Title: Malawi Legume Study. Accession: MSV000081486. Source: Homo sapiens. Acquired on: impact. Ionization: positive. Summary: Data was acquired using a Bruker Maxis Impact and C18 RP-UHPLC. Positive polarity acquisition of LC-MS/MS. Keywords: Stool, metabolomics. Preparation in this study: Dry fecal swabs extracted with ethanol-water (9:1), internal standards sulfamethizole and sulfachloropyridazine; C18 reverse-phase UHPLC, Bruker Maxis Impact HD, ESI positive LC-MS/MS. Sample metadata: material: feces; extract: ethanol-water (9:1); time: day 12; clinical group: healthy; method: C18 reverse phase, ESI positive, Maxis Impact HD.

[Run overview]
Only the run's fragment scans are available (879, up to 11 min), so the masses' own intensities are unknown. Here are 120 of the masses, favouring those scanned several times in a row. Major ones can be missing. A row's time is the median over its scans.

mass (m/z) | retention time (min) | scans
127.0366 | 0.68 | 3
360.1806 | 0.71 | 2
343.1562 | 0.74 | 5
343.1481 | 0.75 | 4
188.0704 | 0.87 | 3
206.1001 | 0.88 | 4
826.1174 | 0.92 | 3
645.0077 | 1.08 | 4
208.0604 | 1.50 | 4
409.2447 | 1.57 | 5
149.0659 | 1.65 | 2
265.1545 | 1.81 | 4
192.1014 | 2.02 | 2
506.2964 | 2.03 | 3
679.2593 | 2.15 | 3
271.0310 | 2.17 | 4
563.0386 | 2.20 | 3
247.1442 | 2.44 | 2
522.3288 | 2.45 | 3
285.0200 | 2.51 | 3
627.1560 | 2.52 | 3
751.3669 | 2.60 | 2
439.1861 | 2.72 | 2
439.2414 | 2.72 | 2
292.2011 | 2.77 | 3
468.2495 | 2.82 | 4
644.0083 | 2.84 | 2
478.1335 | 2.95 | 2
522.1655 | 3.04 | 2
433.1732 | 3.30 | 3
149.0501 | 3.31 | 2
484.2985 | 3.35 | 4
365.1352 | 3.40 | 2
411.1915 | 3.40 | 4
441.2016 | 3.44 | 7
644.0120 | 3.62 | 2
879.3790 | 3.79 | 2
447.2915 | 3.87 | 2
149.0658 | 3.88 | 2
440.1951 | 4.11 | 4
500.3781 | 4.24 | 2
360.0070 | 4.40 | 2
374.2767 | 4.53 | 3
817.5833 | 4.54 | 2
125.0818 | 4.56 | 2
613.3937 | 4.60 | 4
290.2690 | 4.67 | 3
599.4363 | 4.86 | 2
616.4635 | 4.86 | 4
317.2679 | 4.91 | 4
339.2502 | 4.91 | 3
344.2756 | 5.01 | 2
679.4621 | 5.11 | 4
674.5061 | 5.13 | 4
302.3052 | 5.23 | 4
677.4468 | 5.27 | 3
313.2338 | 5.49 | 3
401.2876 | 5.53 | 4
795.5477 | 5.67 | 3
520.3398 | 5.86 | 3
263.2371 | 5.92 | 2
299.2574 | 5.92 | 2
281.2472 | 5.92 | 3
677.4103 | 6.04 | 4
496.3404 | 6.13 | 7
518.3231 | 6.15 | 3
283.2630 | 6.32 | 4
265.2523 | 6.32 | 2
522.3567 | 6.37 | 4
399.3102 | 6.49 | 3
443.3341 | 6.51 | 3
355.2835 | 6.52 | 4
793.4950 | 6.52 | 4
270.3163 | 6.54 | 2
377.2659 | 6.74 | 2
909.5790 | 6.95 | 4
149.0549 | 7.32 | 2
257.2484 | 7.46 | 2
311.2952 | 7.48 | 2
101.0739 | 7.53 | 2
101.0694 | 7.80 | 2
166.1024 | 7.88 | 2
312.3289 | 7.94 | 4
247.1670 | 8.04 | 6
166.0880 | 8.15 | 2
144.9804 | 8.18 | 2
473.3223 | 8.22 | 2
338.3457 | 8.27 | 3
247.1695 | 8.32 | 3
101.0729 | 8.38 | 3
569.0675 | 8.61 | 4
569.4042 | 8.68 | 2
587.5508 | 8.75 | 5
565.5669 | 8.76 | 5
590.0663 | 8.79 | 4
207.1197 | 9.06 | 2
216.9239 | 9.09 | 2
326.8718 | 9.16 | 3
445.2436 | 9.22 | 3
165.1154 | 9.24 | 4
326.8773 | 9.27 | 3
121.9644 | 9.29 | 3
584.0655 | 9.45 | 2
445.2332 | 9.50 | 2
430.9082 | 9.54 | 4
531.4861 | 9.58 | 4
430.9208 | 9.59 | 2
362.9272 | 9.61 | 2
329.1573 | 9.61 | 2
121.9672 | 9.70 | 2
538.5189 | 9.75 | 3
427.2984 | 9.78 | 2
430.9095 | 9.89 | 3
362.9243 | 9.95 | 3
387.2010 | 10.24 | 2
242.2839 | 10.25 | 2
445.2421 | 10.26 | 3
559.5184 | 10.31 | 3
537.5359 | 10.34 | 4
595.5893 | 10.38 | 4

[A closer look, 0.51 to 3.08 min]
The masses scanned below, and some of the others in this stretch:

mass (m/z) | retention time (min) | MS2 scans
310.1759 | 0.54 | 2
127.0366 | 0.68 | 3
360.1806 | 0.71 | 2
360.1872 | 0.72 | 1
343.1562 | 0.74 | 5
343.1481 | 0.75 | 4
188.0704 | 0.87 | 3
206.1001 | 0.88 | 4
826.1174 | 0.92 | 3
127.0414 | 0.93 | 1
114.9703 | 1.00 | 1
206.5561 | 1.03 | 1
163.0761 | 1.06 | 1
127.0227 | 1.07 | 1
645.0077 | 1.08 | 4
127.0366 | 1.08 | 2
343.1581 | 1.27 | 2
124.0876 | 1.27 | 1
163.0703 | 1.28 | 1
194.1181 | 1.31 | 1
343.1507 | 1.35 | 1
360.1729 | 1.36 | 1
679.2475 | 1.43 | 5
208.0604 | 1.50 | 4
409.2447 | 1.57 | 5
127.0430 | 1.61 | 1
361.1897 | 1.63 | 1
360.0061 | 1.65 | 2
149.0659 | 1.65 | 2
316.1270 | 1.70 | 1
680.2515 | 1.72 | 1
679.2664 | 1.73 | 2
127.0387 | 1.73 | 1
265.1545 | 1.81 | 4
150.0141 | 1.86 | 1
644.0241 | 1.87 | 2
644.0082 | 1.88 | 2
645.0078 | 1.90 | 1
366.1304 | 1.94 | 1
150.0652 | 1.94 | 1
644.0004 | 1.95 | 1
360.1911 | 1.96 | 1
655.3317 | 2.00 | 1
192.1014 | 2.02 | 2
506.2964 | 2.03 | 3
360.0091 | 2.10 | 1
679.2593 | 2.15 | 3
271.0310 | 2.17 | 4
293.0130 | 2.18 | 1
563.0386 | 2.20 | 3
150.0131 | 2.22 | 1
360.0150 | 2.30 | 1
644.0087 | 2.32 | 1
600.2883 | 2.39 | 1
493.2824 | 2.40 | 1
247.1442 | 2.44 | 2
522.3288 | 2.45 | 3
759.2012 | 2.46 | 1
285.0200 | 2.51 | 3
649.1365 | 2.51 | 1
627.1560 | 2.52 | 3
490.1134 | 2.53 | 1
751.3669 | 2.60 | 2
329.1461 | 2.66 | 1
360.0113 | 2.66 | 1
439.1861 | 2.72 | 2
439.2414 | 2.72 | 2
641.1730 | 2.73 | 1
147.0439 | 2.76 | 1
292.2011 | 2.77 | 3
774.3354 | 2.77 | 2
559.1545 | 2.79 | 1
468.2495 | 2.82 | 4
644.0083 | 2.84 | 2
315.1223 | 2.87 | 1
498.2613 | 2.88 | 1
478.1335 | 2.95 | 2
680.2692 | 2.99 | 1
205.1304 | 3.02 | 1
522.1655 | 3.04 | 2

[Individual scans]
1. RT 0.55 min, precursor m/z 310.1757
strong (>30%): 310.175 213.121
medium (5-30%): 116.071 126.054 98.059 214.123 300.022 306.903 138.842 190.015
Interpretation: Best ion formula, uncertain: C15H24N3O4+. A better scan would help confirm this.

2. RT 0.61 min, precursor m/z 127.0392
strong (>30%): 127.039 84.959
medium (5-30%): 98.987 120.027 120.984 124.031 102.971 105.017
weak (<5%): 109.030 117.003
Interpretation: Likely inorganic or metal-containing ion. Estimated probability 0.80.

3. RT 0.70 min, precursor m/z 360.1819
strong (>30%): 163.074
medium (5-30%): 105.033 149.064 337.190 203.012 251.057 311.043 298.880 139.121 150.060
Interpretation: Best ion formula, uncertain: C20H26NO5+.

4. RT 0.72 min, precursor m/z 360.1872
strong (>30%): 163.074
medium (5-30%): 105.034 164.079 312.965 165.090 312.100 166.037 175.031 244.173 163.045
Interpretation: Not annotated.

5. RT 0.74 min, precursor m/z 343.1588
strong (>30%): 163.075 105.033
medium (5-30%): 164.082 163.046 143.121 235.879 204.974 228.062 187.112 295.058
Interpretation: Ranked ion formulas (unconfirmed): C18H23N4OS+, score 0.15.

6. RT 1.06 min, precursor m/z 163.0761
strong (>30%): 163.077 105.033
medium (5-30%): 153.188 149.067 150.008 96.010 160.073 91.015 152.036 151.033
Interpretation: Best ion formula, uncertain: C10H11O2+. A better scan would help confirm this.

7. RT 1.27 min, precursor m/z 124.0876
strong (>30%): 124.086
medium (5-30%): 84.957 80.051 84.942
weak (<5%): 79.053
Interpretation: Best ion formula, uncertain: C6H10N3+.

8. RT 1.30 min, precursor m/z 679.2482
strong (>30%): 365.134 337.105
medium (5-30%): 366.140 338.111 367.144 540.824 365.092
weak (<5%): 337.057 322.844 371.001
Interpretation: Ranked ion formulas (unconfirmed): C33H40N2NaO12+, score 0.11.

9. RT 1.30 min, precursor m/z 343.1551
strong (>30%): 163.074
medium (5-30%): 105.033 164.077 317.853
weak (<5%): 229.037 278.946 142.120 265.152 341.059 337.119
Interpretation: Composition C20H23O5+; not identified further. A better scan would help confirm this.

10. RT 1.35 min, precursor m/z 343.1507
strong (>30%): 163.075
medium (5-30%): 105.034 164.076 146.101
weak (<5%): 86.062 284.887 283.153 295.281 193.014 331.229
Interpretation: Ranked ion formulas (unconfirmed): C15H23N2O7+, score 0.14.

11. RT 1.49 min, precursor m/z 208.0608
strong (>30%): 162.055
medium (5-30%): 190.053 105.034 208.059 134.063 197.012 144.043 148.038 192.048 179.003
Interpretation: Likely formula C10H9NO4 ([M+H]+, ion C10H10NO4+). A better scan would help confirm this. Estimated probability 0.88.
Annotated peaks:
m/z 208.059 precursor
m/z 162.055 C9H8NO2+ (loss of CH2O2)
m/z 105.034 C7H5O+ (loss of C3H5NO3)

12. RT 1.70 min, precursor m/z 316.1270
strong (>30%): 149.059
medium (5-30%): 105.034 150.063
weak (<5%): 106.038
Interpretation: [M+H]+ of C18H18O5, probably Diethylene glycol dibenzoate, O=C(OCCOCCOC(=O)c1ccccc1)c1ccccc1. What was isolated is the M+1 isotope of that ion. Estimated probability 0.81.

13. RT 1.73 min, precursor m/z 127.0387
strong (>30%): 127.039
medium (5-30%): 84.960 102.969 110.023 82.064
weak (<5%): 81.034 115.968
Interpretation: Best ion formula, uncertain: C6H7O3+. A better scan would help confirm this.

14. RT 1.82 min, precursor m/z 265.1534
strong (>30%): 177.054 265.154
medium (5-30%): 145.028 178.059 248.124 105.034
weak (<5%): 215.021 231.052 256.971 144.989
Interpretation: [M+H]+ of C14H20N2O3, probably Feruloylputrescine, COc1cc(C=CC(=O)NCCCCN)ccc1O. Estimated probability 0.73. Likely class: Cinnamic acids and derivatives. A better scan would help confirm this.
Chance of each structure for C14H20N2O3 [M+H]+:
Feruloylputrescine, COc1cc(C=CC(=O)NCCCCN)ccc1O (0.73)
not listed (0.27)
Annotated peaks:
m/z 265.154 precursor
m/z 177.054 C10H9O3+ feruloyl acylium
m/z 145.028 C9H5O2+
m/z 105.034 C7H5O+ (loss of C7H16N2O2)

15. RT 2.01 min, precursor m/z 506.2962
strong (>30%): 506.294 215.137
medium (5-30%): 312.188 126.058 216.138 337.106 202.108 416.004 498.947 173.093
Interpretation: Not annotated.

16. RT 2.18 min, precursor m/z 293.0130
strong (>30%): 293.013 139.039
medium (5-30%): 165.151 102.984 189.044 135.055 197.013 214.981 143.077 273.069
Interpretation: [M+Na]+ of C9H10N4O2S2; a weak lead is sulfamethizole, Cc1nnc(NS(=O)(=O)c2ccc(N)cc2)s1 or something close to it. A better scan would help confirm this. Estimated probability 0.68.
Chance of each structure for C9H10N4O2S2 [M+Na]+:
sulfamethizole, Cc1nnc(NS(=O)(=O)c2ccc(N)cc2)s1 (0.21)
not listed (0.79)
Annotated peaks:
m/z 293.013 precursor
m/z 189.044 C5H9N4O2S+ (loss of C4HNaS)
m/z 135.055 C7H7N2O+ (loss of C2H3N2NaOS2)
m/z 102.984 C3H3O2S+ (loss of C6H7N4NaS)

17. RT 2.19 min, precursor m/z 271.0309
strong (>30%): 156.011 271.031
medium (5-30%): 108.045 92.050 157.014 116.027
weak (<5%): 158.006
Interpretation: Comes out with scan 16, and together they fit one molecule, C9H10N4O2S2, as [M+Na]+ there and [M+H]+ here. Putatively sulfamethizole (C9H10N4O2S2, [M+H]+): Cc1nnc(NS(=O)(=O)c2ccc(N)cc2)s1 Regioisomers cannot be ruled out by MS2. Compound class: Benzenoids > Benzene and substituted derivatives.
Annotated peaks:
m/z 271.031 precursor
m/z 156.011 C6H6NO2S+ (piece *S(=O)(=O)c1ccc(N)cc1)
m/z 116.027 C3H6N3S+ (loss of C6H5NO2S)
m/z 108.045 C6H6NO+ (loss of C3H5N3OS2)
m/z 92.050 C6H6N+ (piece *c1ccc(N)cc1)

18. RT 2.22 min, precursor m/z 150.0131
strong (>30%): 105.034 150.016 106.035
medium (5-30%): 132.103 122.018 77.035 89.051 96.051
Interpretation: Precursor loses CO to 122.018.

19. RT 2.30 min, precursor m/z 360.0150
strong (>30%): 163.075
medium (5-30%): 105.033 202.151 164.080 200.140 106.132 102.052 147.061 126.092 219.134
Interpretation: Small ions: 126.092 C7H12NO+.

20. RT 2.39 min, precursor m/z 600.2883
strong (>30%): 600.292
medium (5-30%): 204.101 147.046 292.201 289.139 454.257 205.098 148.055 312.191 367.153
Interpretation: Best ion formula, uncertain: C31H42N3O9+. A better scan would help confirm this. Estimated probability 0.79.
Annotated peaks:
m/z 600.292 precursor
m/z 312.191 C15H26N3O4+
m/z 292.201 C16H26N3O2+
m/z 289.139 C12H21N2O6+
m/z 205.098 C11H13N2O2+
m/z 204.101 C12H14NO2+

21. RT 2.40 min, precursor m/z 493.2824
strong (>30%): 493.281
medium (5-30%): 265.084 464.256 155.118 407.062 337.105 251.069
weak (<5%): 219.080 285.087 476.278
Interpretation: [M+H]+ of C28H36N4O4; a weak lead is O=C1C2c3cc(ccc3OC2c2ccc(O)cc2)C2CC(O)=NCCCN1CCCCNCCCN2 or something close to it. A better scan would help confirm this. Estimated probability 0.50.
Chance of each structure for C28H36N4O4 [M+H]+:
O=C1C2c3cc(ccc3OC2c2ccc(O)cc2)C2CC(O)=NCCCN1CCCCNCCCN2 (0.34)
O=C1CC2NCCCNCCCCN(CCCN1)C(=O)C1c3c(cccc32)OC1c1ccc(O)cc1 (0.10)
O=C1CC2NCCCNCCCCN(CCCN1)C(=O)C=Cc1ccc(O)c(c1)Oc1ccc2cc1 (0.05)
not listed (0.51)
Annotated peaks:
m/z 493.281 precursor
m/z 464.256 C27H34N3O4+ (loss of CH3N)
m/z 285.087 C15H13N2O4+
m/z 251.069 C16H11O3+
m/z 219.080 C16H11O+
m/z 155.118 C8H15N2O+

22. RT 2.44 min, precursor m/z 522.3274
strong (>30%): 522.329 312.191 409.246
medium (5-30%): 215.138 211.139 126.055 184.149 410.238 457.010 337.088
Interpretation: Likely formula C26H43N5O6 ([M+H]+, ion C26H44N5O6+). Estimated probability 0.93. Likely class: Polypeptides. A better scan would help confirm this.
Chance of each structure for C26H43N5O6 [M+H]+:
CCC(C)C(N)C(=O)N1CCCC1C(=O)N1CCCC1C(=O)N1CCCC1C(=O)NC(C(=O)O)C(C)C (in silico) (0.08)
CC(C)CC(N)C(=O)N1CCCC1C(=O)N1CCCC1C(=O)N1CCCC1C(=O)NC(C(=O)O)C(C)C (in silico) (0.07)
not listed (0.85)
Annotated peaks:
m/z 522.329 precursor
m/z 410.238 C19H32N5O5+ (loss of C7H12O)
m/z 312.191 C15H26N3O4+
m/z 215.138 C10H19N2O3+
m/z 211.139 C6H19N4O4+
m/z 126.055 C6H8NO2+

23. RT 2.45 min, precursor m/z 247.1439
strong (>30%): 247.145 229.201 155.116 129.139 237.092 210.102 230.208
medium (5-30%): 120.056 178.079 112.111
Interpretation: Best ion formula, uncertain: C14H19N2O2+. A better scan would help confirm this. Much of the strong signal is not assigned to this ion.

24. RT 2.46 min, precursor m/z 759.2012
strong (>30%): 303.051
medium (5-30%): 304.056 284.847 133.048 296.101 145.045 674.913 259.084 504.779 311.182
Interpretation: Likely formula C32H38O21 ([M+H]+, ion C32H39O21+). Estimated probability 0.76. Likely class: Flavonoids.
Chance of each structure for C32H38O21 [M+H]+:
O=c1c(OC2OC(CO)C(OC3OC(CO)C(O)C3O)C(O)C2OC2OC(CO)C(O)C(O)C2O)c(-c2ccc(O)c(O)c2)oc2cc(O)cc(O)c12 (in silico) (0.05)
O=c1c(OC2OC(CO)C(O)C(OC3OC(CO)C(O)C(O)C3O)C2OC2OCC(O)C(O)C2O)c(-c2ccc(O)c(O)c2)oc2cc(O)cc(O)c12 (0.04)
O=c1c(OC2OC(COC3OC(CO)C(O)C3O)C(O)C(O)C2OC2OC(CO)C(O)C(O)C2O)c(-c2ccc(O)c(O)c2)oc2cc(O)cc(O)c12 (in silico) (0.03)
not listed (0.88)
Annotated peaks:
m/z 303.051 C15H11O7+

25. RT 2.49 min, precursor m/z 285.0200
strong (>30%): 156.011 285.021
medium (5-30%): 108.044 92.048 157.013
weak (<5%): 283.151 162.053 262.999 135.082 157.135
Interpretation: [M+H]+ of C10H9ClN4O2S, probably Sulfachloropyridazine, Nc1ccc(S(=O)(=O)Nc2ccc(Cl)nn2)cc1. Estimated probability 0.73. Likely class: Benzene and substituted derivatives.
Chance of each structure for C10H9ClN4O2S [M+H]+:
Sulfachloropyridazine, Nc1ccc(S(=O)(=O)Nc2ccc(Cl)nn2)cc1 (0.73)
Sulfaclozine, Nc1ccc(S(=O)(=O)Nc2cncc(Cl)n2)cc1 (0.09)
not listed (0.18)
Annotated peaks:
m/z 285.021 precursor
m/z 156.011 C6H6NO2S+ (piece *S(=O)(=O)c1ccc(N)cc1)
m/z 108.044 C6H6NO+ (loss of C4H4ClN3OS)
m/z 92.048 C6H6N+ (piece *c1ccc(N)cc1)

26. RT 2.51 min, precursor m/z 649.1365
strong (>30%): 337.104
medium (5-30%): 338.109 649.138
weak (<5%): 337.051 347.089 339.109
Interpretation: Best ion formula, uncertain: C27H30NaO17+. A better scan would help confirm this. Estimated probability 0.90.
Annotated peaks:
m/z 649.138 precursor
m/z 337.104 C18H18NaO5+

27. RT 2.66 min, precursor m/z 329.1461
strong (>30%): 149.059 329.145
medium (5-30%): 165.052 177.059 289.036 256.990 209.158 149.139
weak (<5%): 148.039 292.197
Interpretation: [M+Na]+ of C16H22N2O4, probably COc1cc(C=CC(=O)NCCCCNC(C)=O)ccc1O. Estimated probability 0.77. Likely class: Cinnamic acids and derivatives. Another ion of the same compound would help confirm this.
Annotated peaks:
m/z 329.145 precursor
m/z 165.052 C7H10NaO3+ (loss of C9H12N2O)
m/z 149.059 C9H9O2+ (piece *C=Cc1ccc(O)c(OC)c1)
m/z 148.039 C8H6NO2+ (loss of C8H16NNaO2)

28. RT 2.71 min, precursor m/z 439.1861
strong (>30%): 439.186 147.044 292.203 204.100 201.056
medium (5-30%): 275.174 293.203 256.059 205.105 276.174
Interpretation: Best ion formula, uncertain: C24H27N2O6+. A better scan would help confirm this. Estimated probability 0.74.
Annotated peaks:
m/z 439.186 precursor
m/z 293.203 C20H25N2+ (loss of C4H2O6)
m/z 276.174 C20H22N+ (loss of C4H5NO6)
m/z 275.174 C16H23N2O2+ (loss of C8H4O4)
m/z 256.059 C14H10NO4+ (loss of C10H17NO2)
m/z 201.056 C12H9O3+
m/z 147.044 C9H7O2+

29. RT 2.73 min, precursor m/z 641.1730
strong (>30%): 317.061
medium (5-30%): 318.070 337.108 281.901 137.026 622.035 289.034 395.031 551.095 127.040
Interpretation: Likely Isorhamnetin-3,7-di-O-glucoside, COc1cc(-c2oc3cc(OC4OC(CO)C(O)C(O)C4O)cc(O)c3c(=O)c2OC2OC(CO)C(O)C(O)C2O)ccc1O or a close isomer (C28H32O17, [M+H]+). Estimated probability 0.76. Likely class: Flavonoids.
Annotated peaks:
m/z 337.108 C20H17O5+
m/z 289.034 C14H9O7+

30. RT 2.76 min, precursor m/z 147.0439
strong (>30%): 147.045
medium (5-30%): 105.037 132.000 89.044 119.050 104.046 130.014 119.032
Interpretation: Best ion formula, uncertain: C9H7O2+.

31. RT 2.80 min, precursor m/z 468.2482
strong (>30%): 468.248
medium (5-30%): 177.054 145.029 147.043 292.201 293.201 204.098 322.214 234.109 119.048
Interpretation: Likely formula C26H33N3O5 ([M+H]+, ion C26H34N3O5+). Estimated probability 0.97.
Chance of each structure for C26H33N3O5 [M+H]+:
COc1cc(C=CC(=O)N(CCCCN)CCCNC(=O)C=Cc2ccc(O)cc2)ccc1O (0.09)
COc1cc(C=CC(=O)NCCCN(CCCCN)C(=O)C=Cc2ccc(O)cc2)ccc1O (0.06)
COc1cc(C=CC(=O)NCCCCNCCCNC(=O)C=Cc2ccc(O)cc2)ccc1O (0.06)
COc1cc(C=CC(=O)N(CCCN)CCCCNC(=O)C=Cc2ccc(O)cc2)ccc1O (0.04)
not listed (0.75)
Annotated peaks:
m/z 468.248 precursor
m/z 322.214 C17H28N3O3+ (loss of C9H6O2)
m/z 293.201 C20H25N2+ (loss of C6H9NO5)
m/z 292.201 C16H26N3O2+ (loss of C10H8O3)
m/z 234.109 C8H16N3O5+
m/z 204.098 C7H14N3O4+
m/z 147.043 C9H7O2+
m/z 145.029 C9H5O2+

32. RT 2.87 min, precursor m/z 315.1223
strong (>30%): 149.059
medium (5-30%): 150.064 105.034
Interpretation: [M+H]+ of C18H18O5, probably Diethylene glycol dibenzoate, O=C(OCCOCCOC(=O)c1ccccc1)c1ccccc1. Estimated probability 0.84.
Chance of each structure for C18H18O5 [M+H]+:
Diethylene glycol dibenzoate, O=C(OCCOCCOC(=O)c1ccccc1)c1ccccc1 (0.84)
not listed (0.16)
Annotated peaks:
m/z 149.059 C9H9O2+ (piece *CCOC(=O)c1ccccc1)
m/z 105.034 C7H5O+ benzoyl

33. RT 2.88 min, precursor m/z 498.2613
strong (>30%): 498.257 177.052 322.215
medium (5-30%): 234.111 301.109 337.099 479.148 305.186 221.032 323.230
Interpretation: [M+H]+ of C27H35N3O6; best candidate, uncertain: Di-feruloyl-spermidine, COc1cc(C=CC(=O)NCCCCNCCCNC(=O)C=Cc2ccc(O)c(OC)c2)ccc1O. Estimated probability 0.55.
Chance of each structure for C27H35N3O6 [M+H]+:
Di-feruloyl-spermidine, COc1cc(C=CC(=O)NCCCCNCCCNC(=O)C=Cc2ccc(O)c(OC)c2)ccc1O (0.55)
COc1cc(C=CC(=O)NCCCN(CCCCN)C(=O)C=Cc2ccc(O)c(OC)c2)ccc1O (0.13)
COc1cc(C=CC(=O)NCCCCN(CCCN)C(=O)C=Cc2ccc(O)c(OC)c2)ccc1O (0.11)
COc1cc(C=CC(=O)N(CCCCNCCCN)C(=O)C=Cc2ccc(O)c(OC)c2)ccc1O (0.05)
not listed (0.16)
Annotated peaks:
m/z 498.257 precursor
m/z 305.186 C17H25N2O3+ (loss of C10H11NO3)
m/z 301.109 C17H17O5+ (loss of C10H19N3O)
m/z 234.111 C13H16NO3+

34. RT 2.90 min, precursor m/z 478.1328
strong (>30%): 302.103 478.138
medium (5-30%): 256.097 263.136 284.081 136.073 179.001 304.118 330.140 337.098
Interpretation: Best ion formula, uncertain: C22H24NO11+. A better scan would help confirm this. Estimated probability 0.88.
Annotated peaks:
m/z 478.138 precursor
m/z 304.118 C16H18NO5+ (loss of C6H6O6)
m/z 302.103 C16H16NO5+ (loss of C6H8O6)
m/z 256.097 C15H14NO3+

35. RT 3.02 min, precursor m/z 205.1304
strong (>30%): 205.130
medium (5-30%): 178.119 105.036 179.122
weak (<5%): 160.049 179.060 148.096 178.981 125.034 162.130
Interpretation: Composition C10H18N2NaO+; not identified further. A better scan would help confirm this.

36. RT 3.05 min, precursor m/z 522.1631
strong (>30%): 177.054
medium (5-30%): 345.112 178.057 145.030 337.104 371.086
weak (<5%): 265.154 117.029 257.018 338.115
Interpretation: Best ion formula, uncertain: C24H29N2O9S+. What was isolated is the M+1 isotope of that ion. Estimated probability 0.64.

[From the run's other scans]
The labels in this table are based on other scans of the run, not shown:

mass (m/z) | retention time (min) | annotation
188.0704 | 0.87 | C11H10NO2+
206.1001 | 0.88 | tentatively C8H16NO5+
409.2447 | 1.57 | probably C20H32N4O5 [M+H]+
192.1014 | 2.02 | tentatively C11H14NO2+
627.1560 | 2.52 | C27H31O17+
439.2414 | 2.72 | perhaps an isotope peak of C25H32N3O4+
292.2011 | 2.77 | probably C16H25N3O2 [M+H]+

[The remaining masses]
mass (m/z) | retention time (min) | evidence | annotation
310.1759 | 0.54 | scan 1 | tentatively C15H24N3O4+
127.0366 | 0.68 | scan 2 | probably an inorganic or metal-containing ion
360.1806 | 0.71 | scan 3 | tentatively C20H26NO5+
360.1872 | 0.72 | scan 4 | unassigned
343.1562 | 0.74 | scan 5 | unassigned
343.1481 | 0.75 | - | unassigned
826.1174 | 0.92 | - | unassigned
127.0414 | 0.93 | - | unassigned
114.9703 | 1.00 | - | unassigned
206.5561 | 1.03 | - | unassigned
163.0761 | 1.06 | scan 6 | tentatively C10H11O2+
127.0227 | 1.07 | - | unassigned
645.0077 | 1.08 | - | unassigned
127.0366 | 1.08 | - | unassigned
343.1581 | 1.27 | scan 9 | probably C20H23O5+
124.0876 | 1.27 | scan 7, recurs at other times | tentatively C6H10N3+ (perhaps background, or a peak's tail)
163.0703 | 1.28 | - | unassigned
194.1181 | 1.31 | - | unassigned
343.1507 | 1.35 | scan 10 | unassigned
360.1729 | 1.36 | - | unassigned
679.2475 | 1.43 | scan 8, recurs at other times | unassigned (perhaps background, or a peak's tail)
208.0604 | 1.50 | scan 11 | probably C10H9NO4 [M+H]+
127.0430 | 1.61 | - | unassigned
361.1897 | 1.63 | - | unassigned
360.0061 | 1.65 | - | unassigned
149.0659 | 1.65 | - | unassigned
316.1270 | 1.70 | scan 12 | perhaps an isotope peak of C18H19O5+
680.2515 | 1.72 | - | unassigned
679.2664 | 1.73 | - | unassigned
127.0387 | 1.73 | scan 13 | tentatively C6H7O3+
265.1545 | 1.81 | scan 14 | likely Feruloylputrescine, C14H20N2O3 [M+H]+
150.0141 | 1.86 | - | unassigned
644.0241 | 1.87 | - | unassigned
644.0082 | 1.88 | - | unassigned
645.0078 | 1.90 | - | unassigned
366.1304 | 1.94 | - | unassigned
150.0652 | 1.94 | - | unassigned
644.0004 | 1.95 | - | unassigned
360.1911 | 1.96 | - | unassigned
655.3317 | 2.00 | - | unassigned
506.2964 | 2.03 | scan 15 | unassigned
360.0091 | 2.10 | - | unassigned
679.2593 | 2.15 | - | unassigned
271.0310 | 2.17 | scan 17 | putatively sulfamethizole, C9H10N4O2S2 [M+H]+, often an added standard
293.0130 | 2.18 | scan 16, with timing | probably [M+Na]+ of the molecule that gives 271.0310 (putatively sulfamethizole), often an added standard
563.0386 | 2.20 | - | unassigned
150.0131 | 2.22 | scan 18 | unassigned
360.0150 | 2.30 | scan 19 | unassigned
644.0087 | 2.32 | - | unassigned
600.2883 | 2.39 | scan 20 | tentatively C31H42N3O9+
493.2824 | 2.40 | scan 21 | tentatively O=C1C2c3cc(ccc3OC2c2ccc(O)cc2)C2CC(O)=NCCCN1CCCCNCCCN2 or an isomer, C28H36N4O4 [M+H]+
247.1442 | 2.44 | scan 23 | tentatively C14H19N2O2+ (the spectrum may be mixed)
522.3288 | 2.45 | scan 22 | probably C26H43N5O6 [M+H]+
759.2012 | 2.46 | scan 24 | probably C32H38O21 [M+H]+
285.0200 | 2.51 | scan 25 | likely Sulfachloropyridazine, C10H9ClN4O2S [M+H]+, often an added standard
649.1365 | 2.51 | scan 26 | tentatively C27H30NaO17+
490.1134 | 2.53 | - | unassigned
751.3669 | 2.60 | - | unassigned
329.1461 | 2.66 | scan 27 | likely COc1cc(C=CC(=O)NCCCCNC(C)=O)ccc1O, C16H22N2O4 [M+Na]+
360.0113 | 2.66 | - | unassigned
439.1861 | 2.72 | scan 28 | tentatively C24H27N2O6+
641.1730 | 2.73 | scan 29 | likely Isorhamnetin-3,7-di-O-glucoside or an isomer, C28H32O17 [M+H]+
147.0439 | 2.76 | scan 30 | tentatively C9H7O2+
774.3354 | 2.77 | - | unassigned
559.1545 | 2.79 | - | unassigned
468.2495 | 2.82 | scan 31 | probably C26H33N3O5 [M+H]+
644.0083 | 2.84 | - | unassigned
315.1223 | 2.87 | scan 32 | likely Diethylene glycol dibenzoate, C18H18O5 [M+H]+, usually a lab contaminant
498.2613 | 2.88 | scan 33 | tentatively Di-feruloyl-spermidine, C27H35N3O6 [M+H]+
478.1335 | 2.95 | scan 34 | tentatively C22H24NO11+
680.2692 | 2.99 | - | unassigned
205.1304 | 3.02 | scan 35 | probably C10H18N2NaO+
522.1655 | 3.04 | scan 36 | perhaps an isotope peak of C24H29N2O9S+

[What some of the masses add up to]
- At 2.17 min, 2 masses probably come from one molecule, putatively sulfamethizole (C9H10N4O2S2), often an added standard: 271.0310 [M+H]+ and 293.0130 [M+Na]+.